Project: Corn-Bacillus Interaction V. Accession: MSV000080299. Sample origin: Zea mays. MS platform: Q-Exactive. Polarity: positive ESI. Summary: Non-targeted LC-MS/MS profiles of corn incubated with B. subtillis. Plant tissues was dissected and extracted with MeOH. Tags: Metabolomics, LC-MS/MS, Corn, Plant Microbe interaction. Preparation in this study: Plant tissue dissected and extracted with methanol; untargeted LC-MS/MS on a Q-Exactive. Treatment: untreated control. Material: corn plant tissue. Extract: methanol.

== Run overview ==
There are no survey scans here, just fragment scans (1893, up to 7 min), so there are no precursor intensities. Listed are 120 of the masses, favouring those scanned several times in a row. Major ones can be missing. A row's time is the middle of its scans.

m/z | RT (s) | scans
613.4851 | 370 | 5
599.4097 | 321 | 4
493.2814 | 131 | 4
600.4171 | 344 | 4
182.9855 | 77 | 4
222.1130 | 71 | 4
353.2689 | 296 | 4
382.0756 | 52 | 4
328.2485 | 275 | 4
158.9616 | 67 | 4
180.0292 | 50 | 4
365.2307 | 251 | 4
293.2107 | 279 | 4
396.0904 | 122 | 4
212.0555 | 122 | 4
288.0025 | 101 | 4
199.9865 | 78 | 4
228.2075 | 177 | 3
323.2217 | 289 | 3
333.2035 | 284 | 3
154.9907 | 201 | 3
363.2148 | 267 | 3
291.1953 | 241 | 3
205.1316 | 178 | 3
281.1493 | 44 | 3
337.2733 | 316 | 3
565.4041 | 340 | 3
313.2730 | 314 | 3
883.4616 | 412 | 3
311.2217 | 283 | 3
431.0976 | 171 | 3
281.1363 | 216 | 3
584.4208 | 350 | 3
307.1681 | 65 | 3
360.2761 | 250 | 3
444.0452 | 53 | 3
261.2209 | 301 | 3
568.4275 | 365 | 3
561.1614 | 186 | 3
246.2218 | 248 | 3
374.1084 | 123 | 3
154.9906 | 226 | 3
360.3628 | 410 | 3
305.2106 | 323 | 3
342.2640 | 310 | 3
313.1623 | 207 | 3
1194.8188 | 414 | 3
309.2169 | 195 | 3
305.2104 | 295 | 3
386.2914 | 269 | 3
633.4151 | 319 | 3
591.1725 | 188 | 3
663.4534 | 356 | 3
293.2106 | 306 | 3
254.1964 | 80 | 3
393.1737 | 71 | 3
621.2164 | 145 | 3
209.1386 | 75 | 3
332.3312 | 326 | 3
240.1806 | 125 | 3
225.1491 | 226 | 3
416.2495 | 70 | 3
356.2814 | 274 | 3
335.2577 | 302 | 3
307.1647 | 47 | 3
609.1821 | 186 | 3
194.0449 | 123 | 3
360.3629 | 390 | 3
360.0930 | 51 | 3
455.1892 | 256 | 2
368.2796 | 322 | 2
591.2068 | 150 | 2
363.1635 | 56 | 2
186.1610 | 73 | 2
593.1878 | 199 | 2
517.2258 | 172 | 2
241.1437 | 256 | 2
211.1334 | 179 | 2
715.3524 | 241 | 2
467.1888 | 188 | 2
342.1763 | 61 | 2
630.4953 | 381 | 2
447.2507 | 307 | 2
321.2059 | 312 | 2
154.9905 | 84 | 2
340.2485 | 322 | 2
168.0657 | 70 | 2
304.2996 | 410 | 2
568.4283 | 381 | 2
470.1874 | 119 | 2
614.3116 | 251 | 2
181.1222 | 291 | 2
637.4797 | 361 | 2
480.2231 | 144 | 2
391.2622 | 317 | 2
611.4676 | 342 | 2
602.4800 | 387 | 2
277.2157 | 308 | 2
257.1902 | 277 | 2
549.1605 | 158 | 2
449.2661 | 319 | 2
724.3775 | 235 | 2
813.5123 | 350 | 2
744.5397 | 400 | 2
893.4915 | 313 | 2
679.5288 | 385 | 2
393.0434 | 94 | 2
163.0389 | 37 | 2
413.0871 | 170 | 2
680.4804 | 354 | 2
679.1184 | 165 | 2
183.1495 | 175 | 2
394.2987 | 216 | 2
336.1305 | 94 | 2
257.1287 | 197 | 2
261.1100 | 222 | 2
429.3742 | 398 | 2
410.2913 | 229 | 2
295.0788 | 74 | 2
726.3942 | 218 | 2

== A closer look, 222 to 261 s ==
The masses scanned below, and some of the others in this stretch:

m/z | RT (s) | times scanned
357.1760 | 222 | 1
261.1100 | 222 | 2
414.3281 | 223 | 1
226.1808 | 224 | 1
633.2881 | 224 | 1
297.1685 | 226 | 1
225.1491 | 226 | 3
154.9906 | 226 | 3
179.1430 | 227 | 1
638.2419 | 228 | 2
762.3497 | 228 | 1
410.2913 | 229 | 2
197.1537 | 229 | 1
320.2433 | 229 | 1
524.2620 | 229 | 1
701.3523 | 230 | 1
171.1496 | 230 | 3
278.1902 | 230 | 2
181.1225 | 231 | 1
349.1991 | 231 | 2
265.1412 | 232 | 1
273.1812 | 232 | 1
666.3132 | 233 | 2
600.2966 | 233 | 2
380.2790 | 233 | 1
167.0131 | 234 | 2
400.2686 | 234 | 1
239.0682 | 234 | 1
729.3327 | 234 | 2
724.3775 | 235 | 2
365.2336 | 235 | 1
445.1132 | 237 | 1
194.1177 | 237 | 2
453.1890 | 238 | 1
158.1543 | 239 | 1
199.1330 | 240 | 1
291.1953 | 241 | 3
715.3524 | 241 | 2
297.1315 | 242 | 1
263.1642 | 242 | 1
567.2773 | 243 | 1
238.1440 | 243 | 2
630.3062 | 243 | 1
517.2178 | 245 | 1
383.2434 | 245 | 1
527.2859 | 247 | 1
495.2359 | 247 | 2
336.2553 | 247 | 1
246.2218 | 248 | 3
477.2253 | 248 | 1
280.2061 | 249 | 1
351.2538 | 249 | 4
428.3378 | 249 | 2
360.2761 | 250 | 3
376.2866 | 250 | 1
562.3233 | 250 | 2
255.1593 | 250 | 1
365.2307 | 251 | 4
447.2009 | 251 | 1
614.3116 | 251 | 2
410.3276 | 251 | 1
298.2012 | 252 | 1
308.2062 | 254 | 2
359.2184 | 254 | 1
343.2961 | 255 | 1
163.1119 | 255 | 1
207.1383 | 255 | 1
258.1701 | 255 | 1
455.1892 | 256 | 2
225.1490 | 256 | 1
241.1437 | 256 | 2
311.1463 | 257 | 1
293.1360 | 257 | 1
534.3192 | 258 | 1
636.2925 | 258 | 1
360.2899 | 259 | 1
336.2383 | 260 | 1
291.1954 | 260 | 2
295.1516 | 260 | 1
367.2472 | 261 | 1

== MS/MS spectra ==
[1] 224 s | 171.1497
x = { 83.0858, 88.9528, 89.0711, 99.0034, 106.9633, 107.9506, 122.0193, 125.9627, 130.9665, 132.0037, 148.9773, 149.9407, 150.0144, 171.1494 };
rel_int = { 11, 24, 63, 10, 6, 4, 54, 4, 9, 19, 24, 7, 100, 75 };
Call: Ion formula probably C9H19N2O+. The call may need more than this one scan. Much of the strong signal is not assigned to this ion.

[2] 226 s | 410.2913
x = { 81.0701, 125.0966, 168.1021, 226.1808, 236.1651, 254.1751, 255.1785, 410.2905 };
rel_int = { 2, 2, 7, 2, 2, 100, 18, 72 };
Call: Ion formula probably C23H40NO5+. A better scan would help confirm this. Estimated probability 0.68.
Peak formulas, by exact mass:
- 410.2905 precursor
- 254.1751 C14H24NO3+
- 168.1021 C9H14NO2+

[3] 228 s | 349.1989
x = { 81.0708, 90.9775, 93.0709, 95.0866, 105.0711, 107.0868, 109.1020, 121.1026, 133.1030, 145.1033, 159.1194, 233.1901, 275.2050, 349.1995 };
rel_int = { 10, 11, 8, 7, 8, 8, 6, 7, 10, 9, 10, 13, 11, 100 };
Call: Ion formula probably C18H30NaO5+.

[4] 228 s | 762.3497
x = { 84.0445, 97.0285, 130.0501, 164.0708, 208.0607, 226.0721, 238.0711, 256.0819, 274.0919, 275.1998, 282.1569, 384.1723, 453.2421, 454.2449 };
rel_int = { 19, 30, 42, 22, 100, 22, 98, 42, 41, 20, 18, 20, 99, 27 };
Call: Low-mass fragments fit 130.0501 C5H8NO3+, 97.0285 C5H5O2+, 84.0445 C4H6NO+. Possible markers: 84.0445 (glutamate or glutamine fragment).

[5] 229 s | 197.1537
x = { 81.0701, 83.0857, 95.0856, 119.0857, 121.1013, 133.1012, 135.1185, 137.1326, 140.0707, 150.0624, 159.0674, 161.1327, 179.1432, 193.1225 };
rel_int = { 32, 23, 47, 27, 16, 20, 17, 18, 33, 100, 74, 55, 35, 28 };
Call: Composition C12H21O2+; not identified further. Estimated probability 1.00.
Peak formulas, by exact mass:
- 179.1432 C12H19O+ (loss of H2O)
- 161.1327 C12H17+ (loss of 2 H2O)
- 137.1326 C10H17+ (loss of C2H4O2)
- 133.1012 C10H13+
- 121.1013 C9H13+ (loss of C3H8O2)
- 119.0857 C9H11+
- 95.0856 C7H11+
- 83.0857 C6H11+
- 81.0701 C6H9+

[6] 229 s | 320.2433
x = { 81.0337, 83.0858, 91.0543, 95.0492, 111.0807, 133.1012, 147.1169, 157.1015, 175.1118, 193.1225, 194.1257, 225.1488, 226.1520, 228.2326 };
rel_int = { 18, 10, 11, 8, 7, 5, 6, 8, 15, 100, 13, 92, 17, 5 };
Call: Ion formula probably C16H34NO5+. The call may need more than this one scan. Estimated probability 0.75.
Peak formulas, by exact mass:
- 228.2326 C14H30NO+ (loss of C2H4O4)
- 225.1488 C13H21O3+
- 175.1118 C12H15O+
- 157.1015 C12H13+
- 147.1169 C11H15+
- 133.1012 C10H13+
- 111.0807 C7H11O+
- 95.0492 C6H7O+
- 91.0543 C7H7+
- 83.0858 C6H11+
- 81.0337 C5H5O+

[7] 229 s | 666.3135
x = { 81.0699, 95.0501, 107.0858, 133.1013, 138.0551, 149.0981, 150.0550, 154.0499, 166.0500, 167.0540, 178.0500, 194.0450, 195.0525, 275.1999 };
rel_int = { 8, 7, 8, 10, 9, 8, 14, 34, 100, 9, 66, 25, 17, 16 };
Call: Low-mass fragments fit 154.0499 C7H8NO3+, 138.0551 C7H8NO2+, 133.1013 C10H13+, 107.0858 C8H11+, 81.0699 C6H9+.

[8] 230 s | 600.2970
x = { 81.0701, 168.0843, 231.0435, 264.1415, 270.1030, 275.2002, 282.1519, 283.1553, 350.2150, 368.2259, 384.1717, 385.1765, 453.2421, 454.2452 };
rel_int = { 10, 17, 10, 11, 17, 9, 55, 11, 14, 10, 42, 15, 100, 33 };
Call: Ion formula probably C28H46N3O9S+. A better scan would help confirm this. Estimated probability 0.65.
Peak formulas, by exact mass:
- 453.2421 C23H37N2O5S+
- 384.1717 C18H28N2O5S+•
- 368.2259 C20H34NO3S+
- 350.2150 C20H32NO2S+
- 282.1519 C15H24NO2S+
- 275.2002 C18H27O2+
- 270.1030 C18H12N3+
- 264.1415 C15H22NOS+
- 168.0843 C9H14NS+
- 81.0701 C6H9+

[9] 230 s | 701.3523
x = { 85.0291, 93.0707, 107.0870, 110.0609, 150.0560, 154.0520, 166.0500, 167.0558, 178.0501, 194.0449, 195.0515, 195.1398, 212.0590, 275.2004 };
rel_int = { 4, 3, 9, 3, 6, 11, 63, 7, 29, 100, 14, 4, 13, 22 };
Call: Tentative formulas, best first: C40H47F2N4O5+, score 0.51; C43H46FN4O4+, score 0.34. The first would be C40H46F2N4O5 as [M+H]+. Assuming C40H47F2N4O5+: assigned product ions: 195.0515 C7H7N4O3+, 194.0449 C9H8NO4+, 178.0501 C9H8NO3+, 166.0500 C8H8NO3+, 154.0520 C4H9FNO4+, 107.0870 C5H12FO+, 85.0291 C4H5O2+.

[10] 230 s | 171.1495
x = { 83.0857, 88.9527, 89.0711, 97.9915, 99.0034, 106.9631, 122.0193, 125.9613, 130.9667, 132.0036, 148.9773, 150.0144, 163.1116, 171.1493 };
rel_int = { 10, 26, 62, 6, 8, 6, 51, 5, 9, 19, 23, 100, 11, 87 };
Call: Ion formula probably C9H19N2O+. The call may need more than this one scan. Much of the strong signal is not assigned to this ion.

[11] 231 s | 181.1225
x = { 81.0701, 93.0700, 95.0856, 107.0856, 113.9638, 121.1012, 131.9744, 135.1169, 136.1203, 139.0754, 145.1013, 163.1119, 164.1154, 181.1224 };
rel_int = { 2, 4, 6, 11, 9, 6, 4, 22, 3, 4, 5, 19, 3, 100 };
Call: Likely Dihydroactinidiolide, CC1(C)CCCC2(C)OC(=O)C=C12 (C11H16O2, [M+H]+). Estimated probability 0.82. Class: Benzofurans.
Chance of each structure for C11H16O2 [M+H]+:
- 82% Dihydroactinidiolide, CC1(C)CCCC2(C)OC(=O)C=C12
- 18% other
Peak formulas, by exact mass:
- 181.1224 precursor
- 163.1119 C11H15O+ (loss of H2O)
- 145.1013 C11H13+ (loss of 2 H2O)
- 139.0754 C8H11O2+ (loss of C3H6)
- 135.1169 C10H15+ (loss of CH2O2)
- 121.1012 C9H13+ (loss of C2H4O2)
- 107.0856 C8H11+ (loss of C3H6O2)
- 95.0856 C7H11+ (loss of C4H6O2)
- 93.0700 C7H9+ (loss of C4H8O2)
- 81.0701 C6H9+

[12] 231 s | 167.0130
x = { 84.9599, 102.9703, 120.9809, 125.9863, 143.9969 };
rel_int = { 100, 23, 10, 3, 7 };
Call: Reads as inorganic or metal-containing ion. Estimated probability 0.80.

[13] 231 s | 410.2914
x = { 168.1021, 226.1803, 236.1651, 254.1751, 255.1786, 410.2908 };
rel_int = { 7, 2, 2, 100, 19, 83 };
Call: Ion formula probably C23H40NO5+. A better scan would help confirm this. Estimated probability 0.61.
Peak formulas, by exact mass:
- 410.2908 precursor
- 254.1751 C14H24NO3+
- 168.1021 C9H14NO2+

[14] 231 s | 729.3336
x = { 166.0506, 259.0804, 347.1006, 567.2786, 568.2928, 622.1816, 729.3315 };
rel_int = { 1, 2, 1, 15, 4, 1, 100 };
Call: Ion C33H54NaO16+, likely [M+Na]+ of C33H54O16; structure open. Estimated probability 0.79.
Peak formulas, by exact mass:
- 729.3315 precursor
- 567.2786 C27H44NaO11+
- 259.0804 C11H15O7+

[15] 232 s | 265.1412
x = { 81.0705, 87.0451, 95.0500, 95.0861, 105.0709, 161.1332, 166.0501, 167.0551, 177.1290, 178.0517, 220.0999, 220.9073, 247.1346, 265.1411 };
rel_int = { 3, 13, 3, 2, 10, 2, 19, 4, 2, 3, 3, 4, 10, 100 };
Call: Ion formula probably C13H22NaO4+. A better scan would help confirm this.

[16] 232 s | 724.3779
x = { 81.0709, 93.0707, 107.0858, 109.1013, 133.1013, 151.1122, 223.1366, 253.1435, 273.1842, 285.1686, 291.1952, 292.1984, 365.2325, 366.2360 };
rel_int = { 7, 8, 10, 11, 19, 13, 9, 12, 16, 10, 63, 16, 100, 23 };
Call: Appears at about the same time as scan 14, and together they fit one molecule, C33H54O16, as [M+Na]+ there and [M+NH4]+ here. The ion is then C33H58NO16+.
Peak formulas, by exact mass:
- 365.2325 C21H33O5+
- 291.1952 C18H27O3+
- 285.1686 C15H25O5+
- 273.1842 C18H25O2+
- 253.1435 C14H21O4+
- 151.1122 C10H15O+
- 133.1013 C10H13+
- 109.1013 C8H13+
- 107.0858 C8H11+
- 93.0707 C7H9+
- 81.0709 C6H9+

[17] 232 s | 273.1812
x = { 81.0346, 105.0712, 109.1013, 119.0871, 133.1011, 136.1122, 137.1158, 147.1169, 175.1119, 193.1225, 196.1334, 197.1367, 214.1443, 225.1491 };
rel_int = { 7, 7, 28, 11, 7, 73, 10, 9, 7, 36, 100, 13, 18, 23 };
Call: Ion C13H25N2O4+, likely [M+NH4]+ of C13H21NO4; structure open. Estimated probability 0.90.
Peak formulas, by exact mass:
- 214.1443 C11H20NO3+ (loss of C2H5NO)
- 196.1334 C11H18NO2+ (loss of C2H7NO2)
- 193.1225 C12H17O2+
- 175.1119 C12H15O+
- 147.1169 C11H15+
- 136.1122 C9H14N+
- 133.1011 C10H13+
- 109.1013 C8H13+

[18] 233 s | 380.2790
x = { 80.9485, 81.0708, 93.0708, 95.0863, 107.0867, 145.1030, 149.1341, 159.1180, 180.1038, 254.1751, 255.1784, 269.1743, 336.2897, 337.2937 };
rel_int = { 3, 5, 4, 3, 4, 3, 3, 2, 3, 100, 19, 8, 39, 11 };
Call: Losses from the precursor: CO2 to 336.2897. Tentative formulas, best first: C22H38NO4+, score 0.81. Assuming C22H38NO4+: fragment formulas: 336.2897 C21H38NO2+, 269.1743 C15H25O4+, 254.1751 C14H24NO3+, 93.0708 C7H9+, 81.0708 C6H9+.

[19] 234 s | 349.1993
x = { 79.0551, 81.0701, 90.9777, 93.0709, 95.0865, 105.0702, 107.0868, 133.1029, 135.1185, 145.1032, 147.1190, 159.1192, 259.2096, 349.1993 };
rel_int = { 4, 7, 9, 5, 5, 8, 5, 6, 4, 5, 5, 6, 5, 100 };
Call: Ion formula probably C20H29O5+. A better scan would help confirm this.

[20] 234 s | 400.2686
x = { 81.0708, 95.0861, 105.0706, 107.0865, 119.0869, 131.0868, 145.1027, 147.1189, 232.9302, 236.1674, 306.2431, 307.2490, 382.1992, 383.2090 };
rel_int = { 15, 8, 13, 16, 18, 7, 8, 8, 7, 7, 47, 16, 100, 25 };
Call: Ion formula probably C21H38NO6+.

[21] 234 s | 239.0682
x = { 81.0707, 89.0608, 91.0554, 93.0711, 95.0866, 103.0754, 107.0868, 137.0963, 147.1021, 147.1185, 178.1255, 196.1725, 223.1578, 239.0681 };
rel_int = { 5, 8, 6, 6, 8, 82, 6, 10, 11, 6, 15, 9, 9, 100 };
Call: Composition C13H12NaO3+; not identified further. Another ion of the same compound would help confirm this.

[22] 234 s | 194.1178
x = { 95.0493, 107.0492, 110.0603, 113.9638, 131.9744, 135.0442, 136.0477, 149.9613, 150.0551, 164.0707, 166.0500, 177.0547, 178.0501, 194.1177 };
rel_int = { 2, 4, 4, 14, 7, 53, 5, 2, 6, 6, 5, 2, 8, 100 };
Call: Ion C11H16NO2+, likely [M+H]+ of C11H15NO2; structure open. Estimated probability 0.73.
Peak formulas, by exact mass:
- 194.1177 precursor
- 164.0707 C9H10NO2+ (loss of C2H6)
- 150.0551 C8H8NO2+ (loss of C3H8)
- 135.0442 C8H7O2+ (loss of C3H9N)
- 110.0603 C6H8NO+ (loss of C5H8O)
- 107.0492 C7H7O+ (loss of C4H9NO)
- 95.0493 C6H7O+ (loss of C5H9NO)

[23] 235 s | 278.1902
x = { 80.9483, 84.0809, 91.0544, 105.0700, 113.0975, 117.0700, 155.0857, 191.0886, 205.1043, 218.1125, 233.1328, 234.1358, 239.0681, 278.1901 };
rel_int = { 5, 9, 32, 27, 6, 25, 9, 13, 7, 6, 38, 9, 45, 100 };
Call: Composition C20H24N+; not identified further. Estimated probability 1.00.
Peak formulas, by exact mass:
- 278.1901 precursor
- 233.1328 C18H17+ (loss of C2H7N)
- 155.0857 C12H11+
- 117.0700 C9H9+
- 105.0700 C8H9+
- 91.0544 C7H7+
- 84.0809 C5H10N+

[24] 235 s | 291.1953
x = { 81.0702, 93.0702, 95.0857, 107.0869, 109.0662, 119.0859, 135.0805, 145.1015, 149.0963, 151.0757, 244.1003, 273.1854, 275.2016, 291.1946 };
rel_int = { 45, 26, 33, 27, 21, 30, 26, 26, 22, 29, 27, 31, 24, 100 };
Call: Composition C18H27O3+; not identified further.

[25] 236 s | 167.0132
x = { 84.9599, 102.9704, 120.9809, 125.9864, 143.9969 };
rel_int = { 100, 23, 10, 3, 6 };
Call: Reads as inorganic or metal-containing ion. Estimated probability 0.80.

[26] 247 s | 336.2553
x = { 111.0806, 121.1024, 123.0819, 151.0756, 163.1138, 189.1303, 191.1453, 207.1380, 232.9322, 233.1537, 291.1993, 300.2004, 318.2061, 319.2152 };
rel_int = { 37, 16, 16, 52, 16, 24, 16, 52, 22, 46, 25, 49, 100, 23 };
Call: Ion C20H34NO3+, likely [M+NH4]+ of C20H30O3; structure open.

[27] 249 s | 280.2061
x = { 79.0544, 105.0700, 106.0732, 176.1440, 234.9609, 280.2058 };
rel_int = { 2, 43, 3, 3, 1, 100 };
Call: Composition C20H26N+; not identified further. Estimated probability 0.99.
Peak formulas, by exact mass:
- 280.2058 precursor
- 176.1440 C12H18N+
- 105.0700 C8H9+

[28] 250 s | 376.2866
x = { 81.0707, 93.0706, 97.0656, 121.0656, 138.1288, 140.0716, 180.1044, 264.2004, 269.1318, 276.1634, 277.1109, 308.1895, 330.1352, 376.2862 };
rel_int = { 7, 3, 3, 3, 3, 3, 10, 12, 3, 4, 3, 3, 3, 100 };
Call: Ion formula probably C23H38NO3+. A better scan would help confirm this.

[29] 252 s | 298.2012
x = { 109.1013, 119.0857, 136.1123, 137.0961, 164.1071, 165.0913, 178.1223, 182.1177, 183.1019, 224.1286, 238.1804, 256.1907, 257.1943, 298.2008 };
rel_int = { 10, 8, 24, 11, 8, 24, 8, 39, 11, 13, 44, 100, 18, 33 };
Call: Ion formula probably C16H28NO4+. Estimated probability 0.81.
Peak formulas, by exact mass:
- 298.2008 precursor
- 256.1907 C14H26NO3+ (loss of C2H2O)
- 238.1804 C14H24NO2+ (loss of C2H4O2)
- 224.1286 C12H18NO3+ (loss of C4H10O)
- 183.1019 C10H15O3+
- 182.1177 C10H16NO2+
- 178.1223 C11H16NO+
- 165.0913 C10H13O2+
- 164.1071 C10H14NO+
- 137.0961 C9H13O+
- 136.1123 C9H14N+
- 119.0857 C9H11+
- 109.1013 C8H13+

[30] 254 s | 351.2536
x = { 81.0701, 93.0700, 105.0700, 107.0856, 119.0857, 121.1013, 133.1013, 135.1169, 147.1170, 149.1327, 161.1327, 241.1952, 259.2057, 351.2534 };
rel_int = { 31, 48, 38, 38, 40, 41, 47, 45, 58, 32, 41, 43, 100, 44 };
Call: Composition C21H35O4+; not identified further. Estimated probability 1.00.
Peak formulas, by exact mass:
- 351.2534 precursor
- 259.2057 C18H27O+ (loss of C3H8O3)
- 241.1952 C18H25+
- 161.1327 C12H17+
- 149.1327 C11H17+
- 147.1170 C11H15+
- 135.1169 C10H15+
- 133.1013 C10H13+
- 121.1013 C9H13+
- 119.0857 C9H11+
- 107.0856 C8H11+
- 105.0700 C8H9+
- 93.0700 C7H9+
- 81.0701 C6H9+

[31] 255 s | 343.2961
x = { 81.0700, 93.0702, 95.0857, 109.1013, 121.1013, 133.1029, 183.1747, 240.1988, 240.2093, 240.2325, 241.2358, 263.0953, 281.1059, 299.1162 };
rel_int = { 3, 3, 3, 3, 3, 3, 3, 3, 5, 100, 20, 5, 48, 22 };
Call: Composition C19H39N2O3+; not identified further. Estimated probability 0.99. Class: Carboxylic acids and derivatives.
Peak formulas, by exact mass:
- 240.2325 C15H30NO+

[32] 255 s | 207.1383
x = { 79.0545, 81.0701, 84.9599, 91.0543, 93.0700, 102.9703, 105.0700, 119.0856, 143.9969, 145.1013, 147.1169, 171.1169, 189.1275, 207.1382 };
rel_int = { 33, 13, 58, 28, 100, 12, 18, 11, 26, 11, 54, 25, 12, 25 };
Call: Composition C13H19O2+; not identified further. Estimated probability 1.00.
Peak formulas, by exact mass:
- 207.1382 precursor
- 189.1275 C13H17O+ (loss of H2O)
- 171.1169 C13H15+ (loss of 2 H2O)
- 147.1169 C11H15+ (loss of C2H4O2)
- 145.1013 C11H13+ (loss of C2H6O2)
- 119.0856 C9H11+ (loss of C4H8O2)
- 105.0700 C8H9+
- 93.0700 C7H9+
- 91.0543 C7H7+
- 81.0701 C6H9+
- 79.0545 C6H7+

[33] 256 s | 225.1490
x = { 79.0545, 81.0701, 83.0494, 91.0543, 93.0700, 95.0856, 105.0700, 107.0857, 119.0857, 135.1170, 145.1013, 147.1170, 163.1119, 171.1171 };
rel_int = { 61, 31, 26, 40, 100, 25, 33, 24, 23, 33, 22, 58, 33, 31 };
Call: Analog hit: Brassylic acid | O=C(O)CCCCCCCCCCCC(=O)O | [M+H-H2O]+ | delta -2.0157 | -H2. That gives C13H21O3+. Treat the relationship as a lead only.
Peak formulas, by exact mass:
- 171.1171 C13H15+ (loss of 3 H2O)
- 147.1170 C11H15+ (loss of C2H6O3)
- 145.1013 C11H13+
- 135.1170 C10H15+ (loss of C3H6O3)
- 119.0857 C9H11+
- 107.0857 C8H11+
- 105.0700 C8H9+
- 95.0856 C7H11+
- 93.0700 C7H9+
- 91.0543 C7H7+
- 83.0494 C5H7O+
- 81.0701 C6H9+
- 79.0545 C6H7+

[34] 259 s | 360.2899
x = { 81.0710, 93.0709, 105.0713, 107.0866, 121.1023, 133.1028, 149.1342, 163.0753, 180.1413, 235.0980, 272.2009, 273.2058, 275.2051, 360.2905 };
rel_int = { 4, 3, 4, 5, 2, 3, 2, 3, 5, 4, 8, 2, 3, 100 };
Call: Ion formula probably C23H38NO2+.

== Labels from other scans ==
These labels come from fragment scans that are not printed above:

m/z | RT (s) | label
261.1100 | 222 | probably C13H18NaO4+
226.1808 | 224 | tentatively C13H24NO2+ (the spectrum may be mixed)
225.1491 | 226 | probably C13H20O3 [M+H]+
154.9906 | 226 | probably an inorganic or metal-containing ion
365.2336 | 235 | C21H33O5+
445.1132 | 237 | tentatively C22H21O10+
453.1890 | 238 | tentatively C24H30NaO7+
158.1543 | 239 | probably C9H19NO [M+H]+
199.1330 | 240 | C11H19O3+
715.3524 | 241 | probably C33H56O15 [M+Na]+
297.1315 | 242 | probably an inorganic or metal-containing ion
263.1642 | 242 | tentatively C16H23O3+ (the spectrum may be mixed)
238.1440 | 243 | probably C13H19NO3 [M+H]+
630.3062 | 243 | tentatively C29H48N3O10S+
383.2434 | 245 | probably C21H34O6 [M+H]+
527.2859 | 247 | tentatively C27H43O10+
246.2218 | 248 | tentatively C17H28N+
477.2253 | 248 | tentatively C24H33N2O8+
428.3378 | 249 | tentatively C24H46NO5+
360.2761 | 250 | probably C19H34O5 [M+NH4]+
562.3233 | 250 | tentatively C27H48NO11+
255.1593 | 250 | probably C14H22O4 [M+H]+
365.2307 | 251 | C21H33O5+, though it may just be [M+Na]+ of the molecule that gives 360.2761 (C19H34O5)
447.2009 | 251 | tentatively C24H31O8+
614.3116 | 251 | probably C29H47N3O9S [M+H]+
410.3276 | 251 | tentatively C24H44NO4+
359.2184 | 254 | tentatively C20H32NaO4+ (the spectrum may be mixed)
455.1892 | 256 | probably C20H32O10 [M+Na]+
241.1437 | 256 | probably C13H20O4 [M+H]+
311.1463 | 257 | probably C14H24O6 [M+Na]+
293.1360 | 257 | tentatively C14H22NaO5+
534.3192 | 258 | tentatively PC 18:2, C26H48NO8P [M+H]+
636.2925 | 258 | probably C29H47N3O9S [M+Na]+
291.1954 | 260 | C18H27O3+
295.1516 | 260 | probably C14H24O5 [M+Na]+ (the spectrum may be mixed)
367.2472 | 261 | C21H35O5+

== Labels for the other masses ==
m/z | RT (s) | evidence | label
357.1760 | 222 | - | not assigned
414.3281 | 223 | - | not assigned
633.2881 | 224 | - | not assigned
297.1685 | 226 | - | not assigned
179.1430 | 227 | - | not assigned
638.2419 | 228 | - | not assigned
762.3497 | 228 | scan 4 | not assigned
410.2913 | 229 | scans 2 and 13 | tentatively C23H40NO5+
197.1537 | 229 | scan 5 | C12H21O2+
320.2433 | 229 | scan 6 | tentatively C16H34NO5+
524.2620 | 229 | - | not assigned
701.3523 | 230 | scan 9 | not assigned
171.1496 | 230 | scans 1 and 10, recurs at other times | tentatively C9H19N2O+ (the spectrum may be mixed) (perhaps background, or a peak's tail)
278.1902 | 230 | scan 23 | C20H24N+
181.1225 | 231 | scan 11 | likely Dihydroactinidiolide, C11H16O2 [M+H]+
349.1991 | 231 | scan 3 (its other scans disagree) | tentatively C18H30NaO5+
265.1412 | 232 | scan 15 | tentatively C13H22NaO4+
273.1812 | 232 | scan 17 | probably C13H21NO4 [M+NH4]+
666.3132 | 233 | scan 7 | not assigned
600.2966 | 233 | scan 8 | tentatively C28H46N3O9S+
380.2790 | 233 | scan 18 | not assigned
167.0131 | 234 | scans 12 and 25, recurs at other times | probably an inorganic or metal-containing ion (perhaps background, or a peak's tail)
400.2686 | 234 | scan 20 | tentatively C21H38NO6+
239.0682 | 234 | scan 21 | probably C13H12NaO3+
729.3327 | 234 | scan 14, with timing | probably [M+Na]+ of the molecule that gives 724.3775 (C33H54O16)
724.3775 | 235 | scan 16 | probably C33H54O16 [M+NH4]+
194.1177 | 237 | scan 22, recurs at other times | probably C11H15NO2 [M+H]+ (perhaps background, or a peak's tail)
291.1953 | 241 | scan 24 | probably C18H27O3+
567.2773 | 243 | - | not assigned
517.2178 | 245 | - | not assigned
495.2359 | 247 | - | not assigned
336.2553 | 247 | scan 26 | probably C20H30O3 [M+NH4]+
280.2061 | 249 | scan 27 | C20H26N+
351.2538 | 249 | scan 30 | C21H35O4+
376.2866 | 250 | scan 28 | tentatively C23H38NO3+
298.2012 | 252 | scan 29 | tentatively C16H28NO4+
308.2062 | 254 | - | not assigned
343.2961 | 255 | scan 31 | C19H39N2O3+
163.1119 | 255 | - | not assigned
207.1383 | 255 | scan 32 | C13H19O2+
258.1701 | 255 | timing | probably [M+NH4]+ of the molecule that gives 241.1437 (C13H20O4)
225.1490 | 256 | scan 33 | C13H21O3+
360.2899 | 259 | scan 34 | tentatively C23H38NO2+
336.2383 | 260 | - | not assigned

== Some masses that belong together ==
- At 235 s, 2 masses probably come from one molecule, C33H54O16: 724.3775 [M+NH4]+ and 729.3327 [M+Na]+.
- At 256 s, 2 masses probably come from one molecule, C13H20O4: 241.1437 [M+H]+ and 258.1701 [M+NH4]+.